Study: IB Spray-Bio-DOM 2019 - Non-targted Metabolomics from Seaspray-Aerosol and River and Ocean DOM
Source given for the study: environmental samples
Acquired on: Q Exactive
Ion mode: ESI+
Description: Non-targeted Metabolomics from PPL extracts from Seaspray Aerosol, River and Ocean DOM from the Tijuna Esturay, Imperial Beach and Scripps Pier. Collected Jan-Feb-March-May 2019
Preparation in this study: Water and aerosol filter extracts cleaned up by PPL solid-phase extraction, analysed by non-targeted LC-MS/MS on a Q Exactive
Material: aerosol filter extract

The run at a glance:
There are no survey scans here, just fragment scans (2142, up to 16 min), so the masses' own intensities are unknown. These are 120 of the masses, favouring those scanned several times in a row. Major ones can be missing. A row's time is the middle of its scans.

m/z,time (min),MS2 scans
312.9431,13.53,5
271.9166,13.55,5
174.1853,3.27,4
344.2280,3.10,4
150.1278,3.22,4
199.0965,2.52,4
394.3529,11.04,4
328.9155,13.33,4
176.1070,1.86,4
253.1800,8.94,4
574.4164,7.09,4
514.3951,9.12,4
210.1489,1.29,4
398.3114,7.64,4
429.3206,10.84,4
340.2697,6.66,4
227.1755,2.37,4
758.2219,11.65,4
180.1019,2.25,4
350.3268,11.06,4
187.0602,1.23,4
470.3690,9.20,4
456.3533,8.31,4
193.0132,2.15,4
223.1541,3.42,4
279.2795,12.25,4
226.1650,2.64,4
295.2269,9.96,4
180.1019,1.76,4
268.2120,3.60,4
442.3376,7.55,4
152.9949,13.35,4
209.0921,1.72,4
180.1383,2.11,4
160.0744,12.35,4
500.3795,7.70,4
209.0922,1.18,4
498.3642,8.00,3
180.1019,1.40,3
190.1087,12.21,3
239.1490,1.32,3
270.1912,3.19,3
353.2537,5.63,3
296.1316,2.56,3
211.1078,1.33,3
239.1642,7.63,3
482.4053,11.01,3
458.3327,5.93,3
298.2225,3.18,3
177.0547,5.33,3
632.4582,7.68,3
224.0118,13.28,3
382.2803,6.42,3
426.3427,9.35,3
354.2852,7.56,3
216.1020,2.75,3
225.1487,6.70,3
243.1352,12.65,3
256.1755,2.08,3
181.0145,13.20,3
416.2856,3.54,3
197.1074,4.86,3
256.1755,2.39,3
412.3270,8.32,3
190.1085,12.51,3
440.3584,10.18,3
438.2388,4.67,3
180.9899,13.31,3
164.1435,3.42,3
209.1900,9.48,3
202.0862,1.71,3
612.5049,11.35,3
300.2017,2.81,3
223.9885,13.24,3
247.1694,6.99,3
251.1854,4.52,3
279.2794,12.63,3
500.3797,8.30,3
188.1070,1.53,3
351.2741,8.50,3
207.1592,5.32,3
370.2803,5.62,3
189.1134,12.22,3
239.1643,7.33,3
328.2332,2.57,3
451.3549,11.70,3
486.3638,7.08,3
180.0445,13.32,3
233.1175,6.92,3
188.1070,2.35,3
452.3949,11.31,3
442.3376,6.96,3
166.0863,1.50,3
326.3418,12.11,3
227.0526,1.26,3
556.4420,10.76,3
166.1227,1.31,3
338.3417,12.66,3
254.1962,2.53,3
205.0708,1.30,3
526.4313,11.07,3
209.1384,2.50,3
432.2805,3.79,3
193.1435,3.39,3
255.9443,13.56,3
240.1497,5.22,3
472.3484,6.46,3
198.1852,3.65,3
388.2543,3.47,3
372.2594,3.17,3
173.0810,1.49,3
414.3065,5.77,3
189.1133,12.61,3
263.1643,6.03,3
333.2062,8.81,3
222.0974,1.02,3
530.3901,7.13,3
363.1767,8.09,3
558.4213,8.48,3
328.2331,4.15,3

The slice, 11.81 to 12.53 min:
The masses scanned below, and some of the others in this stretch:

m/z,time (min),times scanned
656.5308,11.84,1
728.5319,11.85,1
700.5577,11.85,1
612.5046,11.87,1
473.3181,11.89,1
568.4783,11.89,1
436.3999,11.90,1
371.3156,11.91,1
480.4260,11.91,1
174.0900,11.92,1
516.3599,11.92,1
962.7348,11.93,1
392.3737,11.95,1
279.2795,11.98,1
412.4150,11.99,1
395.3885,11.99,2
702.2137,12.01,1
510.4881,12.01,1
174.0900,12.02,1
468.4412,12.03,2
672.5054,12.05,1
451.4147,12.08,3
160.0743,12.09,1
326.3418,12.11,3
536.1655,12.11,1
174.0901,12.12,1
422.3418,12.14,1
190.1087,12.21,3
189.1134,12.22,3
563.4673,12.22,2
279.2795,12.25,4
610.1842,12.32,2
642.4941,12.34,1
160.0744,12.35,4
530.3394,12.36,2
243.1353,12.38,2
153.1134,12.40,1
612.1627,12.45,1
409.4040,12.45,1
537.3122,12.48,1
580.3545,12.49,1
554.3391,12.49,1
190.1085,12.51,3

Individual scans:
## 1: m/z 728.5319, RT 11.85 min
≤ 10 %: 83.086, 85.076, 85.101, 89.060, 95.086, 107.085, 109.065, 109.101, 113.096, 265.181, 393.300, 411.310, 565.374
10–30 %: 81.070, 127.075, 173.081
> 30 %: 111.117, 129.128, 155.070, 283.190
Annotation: Tentative composition C40H74NO10+.
Peak formulas, by exact mass: m/z 81.070 C6H9+; m/z 85.101 C6H13+; m/z 95.086 C7H11+; m/z 109.065 C7H9O+; m/z 109.101 C8H13+; m/z 111.117 C8H15+; m/z 113.096 C7H13O+; m/z 127.075 C7H11O2+; m/z 129.128 C8H17O+; m/z 155.070 C8H11O3+; m/z 173.081 C8H13O4+; m/z 265.181 C16H25O3+; m/z 283.190 C16H27O4+; m/z 393.300 C24H41O4+; m/z 411.310 C24H43O5+

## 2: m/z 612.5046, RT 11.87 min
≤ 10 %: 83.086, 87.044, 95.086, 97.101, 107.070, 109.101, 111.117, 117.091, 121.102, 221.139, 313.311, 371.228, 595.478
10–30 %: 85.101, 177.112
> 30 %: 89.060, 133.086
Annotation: Tentatively CCCCCCCCCCCCCCCCOCCOCCOCCOCCOCCOCCOCCOCCO or a related isomer (C32H66O9, [M+NH4]+). Class: Organooxygen compounds.
Peak formulas, by exact mass: m/z 83.086 C6H11+; m/z 85.101 C6H13+; m/z 87.044 C4H7O2+; m/z 95.086 C7H11+; m/z 97.101 C7H13+; m/z 109.101 C8H13+; m/z 117.091 C6H13O2+; m/z 121.102 C9H13+; m/z 313.311 C20H41O2+; m/z 371.228 C16H35O9+; m/z 595.478 C32H67O9+ (loss of NH3)

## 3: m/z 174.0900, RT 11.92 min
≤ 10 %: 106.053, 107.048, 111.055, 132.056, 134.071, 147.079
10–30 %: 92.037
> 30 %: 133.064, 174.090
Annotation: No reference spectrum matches. Formula: undetermined. Small ions: 134.071 C7H8N3+, 132.056 C7H6N3+.

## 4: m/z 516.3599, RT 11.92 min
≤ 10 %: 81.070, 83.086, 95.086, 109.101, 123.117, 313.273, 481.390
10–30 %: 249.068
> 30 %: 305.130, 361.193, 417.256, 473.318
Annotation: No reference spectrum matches. Formula candidates: C31H51NO3P+, score 0.10. Small ions: 109.101 C8H13+, 95.086 C7H11+, 81.070 C6H9+.

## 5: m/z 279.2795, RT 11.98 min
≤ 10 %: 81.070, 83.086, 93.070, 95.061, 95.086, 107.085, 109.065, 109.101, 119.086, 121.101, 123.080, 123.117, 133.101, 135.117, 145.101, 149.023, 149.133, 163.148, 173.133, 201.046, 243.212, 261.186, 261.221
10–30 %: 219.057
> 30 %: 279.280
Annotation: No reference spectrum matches. Formula: undetermined. Small ions: 149.133 C11H17+, 135.117 C10H15+, 123.117 C9H15+, 121.101 C9H13+, 109.101 C8H13+, 107.085 C8H11+, 95.086 C7H11+, 95.061 C5H7N2+, 93.070 C7H9+, 83.086 C6H11+, 81.070 C6H9+.

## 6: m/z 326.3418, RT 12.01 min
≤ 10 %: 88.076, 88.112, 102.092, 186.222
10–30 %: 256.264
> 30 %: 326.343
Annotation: Ion C21H44NO+, likely [M+H]+ of C21H43NO; structure open. Class: Fatty Acyls.
Possible structures for C21H43NO [M+H]+ (probability): amylamine-C16:0, CCCCCCCCCCCCCCCC(=O)NCCCCC (0.16); N-(3-methylbutyl)hexadecanamide, CCCCCCCCCCCCCCCC(=O)NCCC(C)C (0.10); CCCCCCCCCCCCCCCC(=O)NCC(C)CC (in silico) (0.06); other (0.68)
Peak formulas, by exact mass: m/z 88.076 C4H10NO+; m/z 88.112 C5H14N+; m/z 102.092 C5H12NO+; m/z 186.222 C12H28N+; m/z 256.264 C16H34NO+ (loss of C5H10); m/z 326.343 C21H44NO+ precursor

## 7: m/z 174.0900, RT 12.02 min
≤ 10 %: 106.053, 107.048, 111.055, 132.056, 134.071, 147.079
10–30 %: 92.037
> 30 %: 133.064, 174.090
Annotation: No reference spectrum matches. Formula: undetermined. Small ions: 132.056 C7H6N3+.

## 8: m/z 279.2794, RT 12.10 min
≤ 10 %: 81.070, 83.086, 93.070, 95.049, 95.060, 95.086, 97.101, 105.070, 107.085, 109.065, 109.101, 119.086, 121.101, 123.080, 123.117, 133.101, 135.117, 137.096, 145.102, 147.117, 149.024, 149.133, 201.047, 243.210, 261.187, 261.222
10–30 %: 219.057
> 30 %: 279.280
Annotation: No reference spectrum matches. Formula: undetermined. Small ions: 135.117 C10H15+, 123.117 C9H15+, 121.101 C9H13+, 109.101 C8H13+, 107.085 C8H11+, 95.086 C7H11+, 93.070 C7H9+, 81.070 C6H9+.

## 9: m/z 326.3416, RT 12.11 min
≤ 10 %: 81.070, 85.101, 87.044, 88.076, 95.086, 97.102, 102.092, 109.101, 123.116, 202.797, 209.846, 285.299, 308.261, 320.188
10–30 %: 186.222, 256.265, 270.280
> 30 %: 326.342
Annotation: Tentatively amylamine-C16:0, CCCCCCCCCCCCCCCC(=O)NCCCCC or a related isomer (C21H43NO, [M+H]+).
Peak formulas, by exact mass: m/z 81.070 C6H9+; m/z 85.101 C6H13+; m/z 88.076 C4H10NO+; m/z 95.086 C7H11+; m/z 97.102 C7H13+; m/z 102.092 C5H12NO+; m/z 109.101 C8H13+; m/z 123.116 C9H15+; m/z 186.222 C12H28N+; m/z 270.280 C17H36NO+ (loss of C4H8); m/z 326.342 C21H44NO+ precursor

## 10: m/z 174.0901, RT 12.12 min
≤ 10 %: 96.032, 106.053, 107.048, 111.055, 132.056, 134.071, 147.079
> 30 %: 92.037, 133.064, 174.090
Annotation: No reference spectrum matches. Formula: undetermined. Small ions: 132.056 C7H6N3+.

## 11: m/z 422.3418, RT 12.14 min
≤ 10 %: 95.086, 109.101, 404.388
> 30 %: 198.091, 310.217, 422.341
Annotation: Composition C29H44NO+; not identified further.
Peak formulas, by exact mass: m/z 95.086 C7H11+; m/z 109.101 C8H13+; m/z 198.091 C13H12NO+; m/z 310.217 C21H28NO+; m/z 422.341 C29H44NO+ precursor

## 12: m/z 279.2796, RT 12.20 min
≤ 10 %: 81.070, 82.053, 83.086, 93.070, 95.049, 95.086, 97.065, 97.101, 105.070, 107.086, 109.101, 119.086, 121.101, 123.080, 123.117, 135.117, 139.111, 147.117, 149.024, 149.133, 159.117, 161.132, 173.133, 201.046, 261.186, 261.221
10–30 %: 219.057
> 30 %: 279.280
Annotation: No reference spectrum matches. Formula: undetermined. Small ions: 135.117 C10H15+, 123.117 C9H15+, 121.101 C9H13+, 109.101 C8H13+, 107.086 C8H11+, 95.086 C7H11+, 93.070 C7H9+, 81.070 C6H9+.

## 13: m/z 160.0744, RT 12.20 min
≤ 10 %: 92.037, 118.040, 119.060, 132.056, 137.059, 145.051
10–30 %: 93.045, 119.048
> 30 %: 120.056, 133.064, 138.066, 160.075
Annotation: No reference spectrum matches. Formula: undetermined. Mass differences fit HCN to 133.064. Small ions: 120.056 C6H6N3+, 118.040 C6H4N3+, 93.045 C5H5N2+.

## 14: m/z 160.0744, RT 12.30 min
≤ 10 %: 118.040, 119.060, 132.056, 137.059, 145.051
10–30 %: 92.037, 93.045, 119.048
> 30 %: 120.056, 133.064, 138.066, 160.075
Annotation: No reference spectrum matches. Formula: undetermined. Mass differences fit HCN to 133.064. Small ions: 120.056 C6H6N3+, 119.060 C7H7N2+, 118.040 C6H4N3+, 93.045 C5H5N2+.

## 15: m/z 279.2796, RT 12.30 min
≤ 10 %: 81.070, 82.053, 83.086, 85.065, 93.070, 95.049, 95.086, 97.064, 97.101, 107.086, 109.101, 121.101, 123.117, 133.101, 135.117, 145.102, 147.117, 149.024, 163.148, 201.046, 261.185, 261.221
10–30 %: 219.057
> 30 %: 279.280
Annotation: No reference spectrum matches. Formula: undetermined. Small ions: 135.117 C10H15+, 121.101 C9H13+, 109.101 C8H13+, 107.086 C8H11+, 95.086 C7H11+, 81.070 C6H9+.

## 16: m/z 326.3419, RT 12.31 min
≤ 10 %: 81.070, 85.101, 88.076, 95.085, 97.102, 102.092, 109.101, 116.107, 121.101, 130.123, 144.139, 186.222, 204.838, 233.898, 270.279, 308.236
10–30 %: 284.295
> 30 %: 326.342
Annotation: Ion C21H44NO+, likely [M+H]+ of C21H43NO; structure open. Class: Fatty Acyls.
Possible structures for C21H43NO [M+H]+ (probability): N-dodecylnonanamide, CCCCCCCCCCCCNC(=O)CCCCCCCC (0.07); CCCCCCCCCCCCNC(=O)CCCCCC(C)C (in silico) (0.05); N-propyloctadecanamide, CCCCCCCCCCCCCCCCCC(=O)NCCC (0.05); amylamine-C16:0, CCCCCCCCCCCCCCCC(=O)NCCCCC (0.04); other (0.79)
Peak formulas, by exact mass: m/z 81.070 C6H9+; m/z 85.101 C6H13+; m/z 88.076 C4H10NO+; m/z 95.085 C7H11+; m/z 97.102 C7H13+; m/z 102.092 C5H12NO+; m/z 109.101 C8H13+; m/z 116.107 C6H14NO+; m/z 121.101 C9H13+; m/z 130.123 C7H16NO+; m/z 144.139 C8H18NO+; m/z 186.222 C12H28N+; m/z 270.279 C17H36NO+ (loss of C4H8); m/z 284.295 C18H38NO+ (loss of C3H6); m/z 326.342 C21H44NO+ precursor

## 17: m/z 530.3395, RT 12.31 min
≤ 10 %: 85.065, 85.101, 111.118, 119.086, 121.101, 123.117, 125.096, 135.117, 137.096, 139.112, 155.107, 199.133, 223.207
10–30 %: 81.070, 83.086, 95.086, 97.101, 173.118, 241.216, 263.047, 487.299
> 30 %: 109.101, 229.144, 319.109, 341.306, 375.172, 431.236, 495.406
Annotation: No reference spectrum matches. Formula: undetermined. Small ions: 173.118 C9H17O3+, 155.107 C9H15O2+, 137.096 C9H13O+, 135.117 C10H15+, 123.117 C9H15+, 121.101 C9H13+, 109.101 C8H13+, 97.101 C7H13+, 95.086 C7H11+, 85.101 C6H13+, 83.086 C6H11+, 81.070 C6H9+.

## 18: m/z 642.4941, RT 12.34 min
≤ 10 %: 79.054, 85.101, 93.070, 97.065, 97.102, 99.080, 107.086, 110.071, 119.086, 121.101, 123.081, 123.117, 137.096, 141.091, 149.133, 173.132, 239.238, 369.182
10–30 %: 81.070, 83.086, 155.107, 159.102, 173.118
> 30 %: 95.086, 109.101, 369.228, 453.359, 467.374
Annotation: Ion C36H68NO8+, likely [M+NH4]+ of C36H64O8; structure open. Class: Glycerolipids.
Peak formulas, by exact mass: m/z 79.054 C6H7+; m/z 81.070 C6H9+; m/z 83.086 C6H11+; m/z 85.101 C6H13+; m/z 93.070 C7H9+; m/z 95.086 C7H11+; m/z 97.065 C6H9O+; m/z 97.102 C7H13+; m/z 107.086 C8H11+; m/z 109.101 C8H13+; m/z 119.086 C9H11+; m/z 121.101 C9H13+; m/z 123.081 C8H11O+; m/z 123.117 C9H15+; m/z 137.096 C9H13O+; m/z 141.091 C8H13O2+; m/z 149.133 C11H17+; m/z 155.107 C9H15O2+; m/z 159.102 C8H15O3+; m/z 173.118 C9H17O3+; m/z 369.228 C20H33O6+; m/z 453.359 C27H49O5+; m/z 467.374 C28H51O5+

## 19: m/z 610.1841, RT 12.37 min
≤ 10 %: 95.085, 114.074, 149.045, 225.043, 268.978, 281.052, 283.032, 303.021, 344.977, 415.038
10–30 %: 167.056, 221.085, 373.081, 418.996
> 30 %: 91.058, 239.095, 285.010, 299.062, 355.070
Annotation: Likely siloxane background ion.

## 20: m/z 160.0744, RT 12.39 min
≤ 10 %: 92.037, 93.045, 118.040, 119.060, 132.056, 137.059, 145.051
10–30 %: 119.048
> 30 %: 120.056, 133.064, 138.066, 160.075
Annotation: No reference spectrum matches. Formula: undetermined. Mass differences fit HCN to 133.064. Small ions: 145.051 C7H5N4+, 120.056 C6H6N3+, 118.040 C6H4N3+, 93.045 C5H5N2+.

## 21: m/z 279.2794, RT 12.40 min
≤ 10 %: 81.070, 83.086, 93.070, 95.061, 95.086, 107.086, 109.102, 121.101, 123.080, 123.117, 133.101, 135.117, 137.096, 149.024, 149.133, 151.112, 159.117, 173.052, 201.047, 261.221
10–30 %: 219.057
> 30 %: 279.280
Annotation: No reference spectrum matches. Formula: undetermined. Small ions: 121.101 C9H13+, 109.102 C8H13+, 107.086 C8H11+, 95.086 C7H11+, 81.070 C6H9+.

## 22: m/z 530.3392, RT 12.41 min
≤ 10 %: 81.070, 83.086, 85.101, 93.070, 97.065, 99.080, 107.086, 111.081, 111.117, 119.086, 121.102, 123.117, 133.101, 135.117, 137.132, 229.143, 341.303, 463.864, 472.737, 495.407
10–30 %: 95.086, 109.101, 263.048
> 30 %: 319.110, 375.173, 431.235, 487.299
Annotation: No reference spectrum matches. Formula candidates: C31H49NO4P+, score 0.18. Small ions: 121.102 C9H13+, 119.086 C9H11+, 109.101 C8H13+, 95.086 C7H11+, 83.086 C6H11+, 81.070 C6H9+.

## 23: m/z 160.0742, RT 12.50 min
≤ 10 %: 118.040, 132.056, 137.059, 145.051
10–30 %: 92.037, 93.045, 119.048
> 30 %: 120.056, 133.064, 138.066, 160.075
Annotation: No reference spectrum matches. Formula: undetermined. Mass differences fit HCN to 133.064. Small ions: 145.051 C7H5N4+, 120.056 C6H6N3+, 118.040 C6H4N3+, 93.045 C5H5N2+.

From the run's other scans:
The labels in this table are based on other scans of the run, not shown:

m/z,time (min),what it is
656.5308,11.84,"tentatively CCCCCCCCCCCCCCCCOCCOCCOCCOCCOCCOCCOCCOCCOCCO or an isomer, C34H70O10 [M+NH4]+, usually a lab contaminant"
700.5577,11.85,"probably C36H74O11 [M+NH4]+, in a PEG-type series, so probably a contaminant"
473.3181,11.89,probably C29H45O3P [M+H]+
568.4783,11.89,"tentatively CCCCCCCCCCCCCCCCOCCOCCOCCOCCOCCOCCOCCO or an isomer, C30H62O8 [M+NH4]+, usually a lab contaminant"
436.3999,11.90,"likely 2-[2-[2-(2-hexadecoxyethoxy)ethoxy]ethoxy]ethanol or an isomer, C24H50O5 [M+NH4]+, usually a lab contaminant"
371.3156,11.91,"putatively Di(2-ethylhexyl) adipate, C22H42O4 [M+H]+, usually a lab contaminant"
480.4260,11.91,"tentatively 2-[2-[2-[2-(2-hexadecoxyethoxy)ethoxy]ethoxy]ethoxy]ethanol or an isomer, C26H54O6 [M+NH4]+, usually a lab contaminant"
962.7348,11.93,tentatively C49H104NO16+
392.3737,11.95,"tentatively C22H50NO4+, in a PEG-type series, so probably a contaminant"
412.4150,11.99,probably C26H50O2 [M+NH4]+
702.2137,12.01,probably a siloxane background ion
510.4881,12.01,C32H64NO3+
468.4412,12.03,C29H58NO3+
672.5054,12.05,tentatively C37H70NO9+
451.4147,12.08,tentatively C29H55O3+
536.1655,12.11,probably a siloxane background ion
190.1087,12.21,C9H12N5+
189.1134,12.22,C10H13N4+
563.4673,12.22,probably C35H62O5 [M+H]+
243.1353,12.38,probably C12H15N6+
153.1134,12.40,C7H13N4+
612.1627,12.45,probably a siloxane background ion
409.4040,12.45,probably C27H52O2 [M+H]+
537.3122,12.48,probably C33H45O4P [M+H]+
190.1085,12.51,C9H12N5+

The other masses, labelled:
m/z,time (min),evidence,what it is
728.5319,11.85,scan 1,tentatively C40H74NO10+
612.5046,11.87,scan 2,"tentatively CCCCCCCCCCCCCCCCOCCOCCOCCOCCOCCOCCOCCOCCO or an isomer, C32H66O9 [M+NH4]+, usually a lab contaminant"
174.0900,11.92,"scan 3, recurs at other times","not assigned (perhaps background, or a peak's tail)"
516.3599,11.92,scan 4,not assigned
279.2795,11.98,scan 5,not assigned
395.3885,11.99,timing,probably [M+H]+ of the molecule that gives 412.4150 (C26H50O2)
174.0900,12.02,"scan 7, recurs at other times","not assigned (perhaps background, or a peak's tail)"
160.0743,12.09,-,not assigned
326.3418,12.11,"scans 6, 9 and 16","tentatively amylamine-C16:0 or an isomer, C21H43NO [M+H]+, usually a lab contaminant"
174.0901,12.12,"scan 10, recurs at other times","not assigned (perhaps background, or a peak's tail)"
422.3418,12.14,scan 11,C29H44NO+
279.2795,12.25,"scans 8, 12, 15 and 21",not assigned
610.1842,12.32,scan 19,probably a siloxane background ion
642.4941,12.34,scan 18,probably C36H64O8 [M+NH4]+
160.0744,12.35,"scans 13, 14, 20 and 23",not assigned
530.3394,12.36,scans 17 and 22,not assigned
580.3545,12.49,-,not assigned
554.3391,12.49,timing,probably [M+NH4]+ of the molecule that gives 537.3122 (C33H45O4P)

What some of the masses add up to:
- At 11.99 min, 2 masses probably come from one molecule, C26H50O2: 412.4150 [M+NH4]+ and 395.3885 [M+H]+.
- At 12.48 min, 2 masses probably come from one molecule, C33H45O4P: 537.3122 [M+H]+ and 554.3391 [M+NH4]+.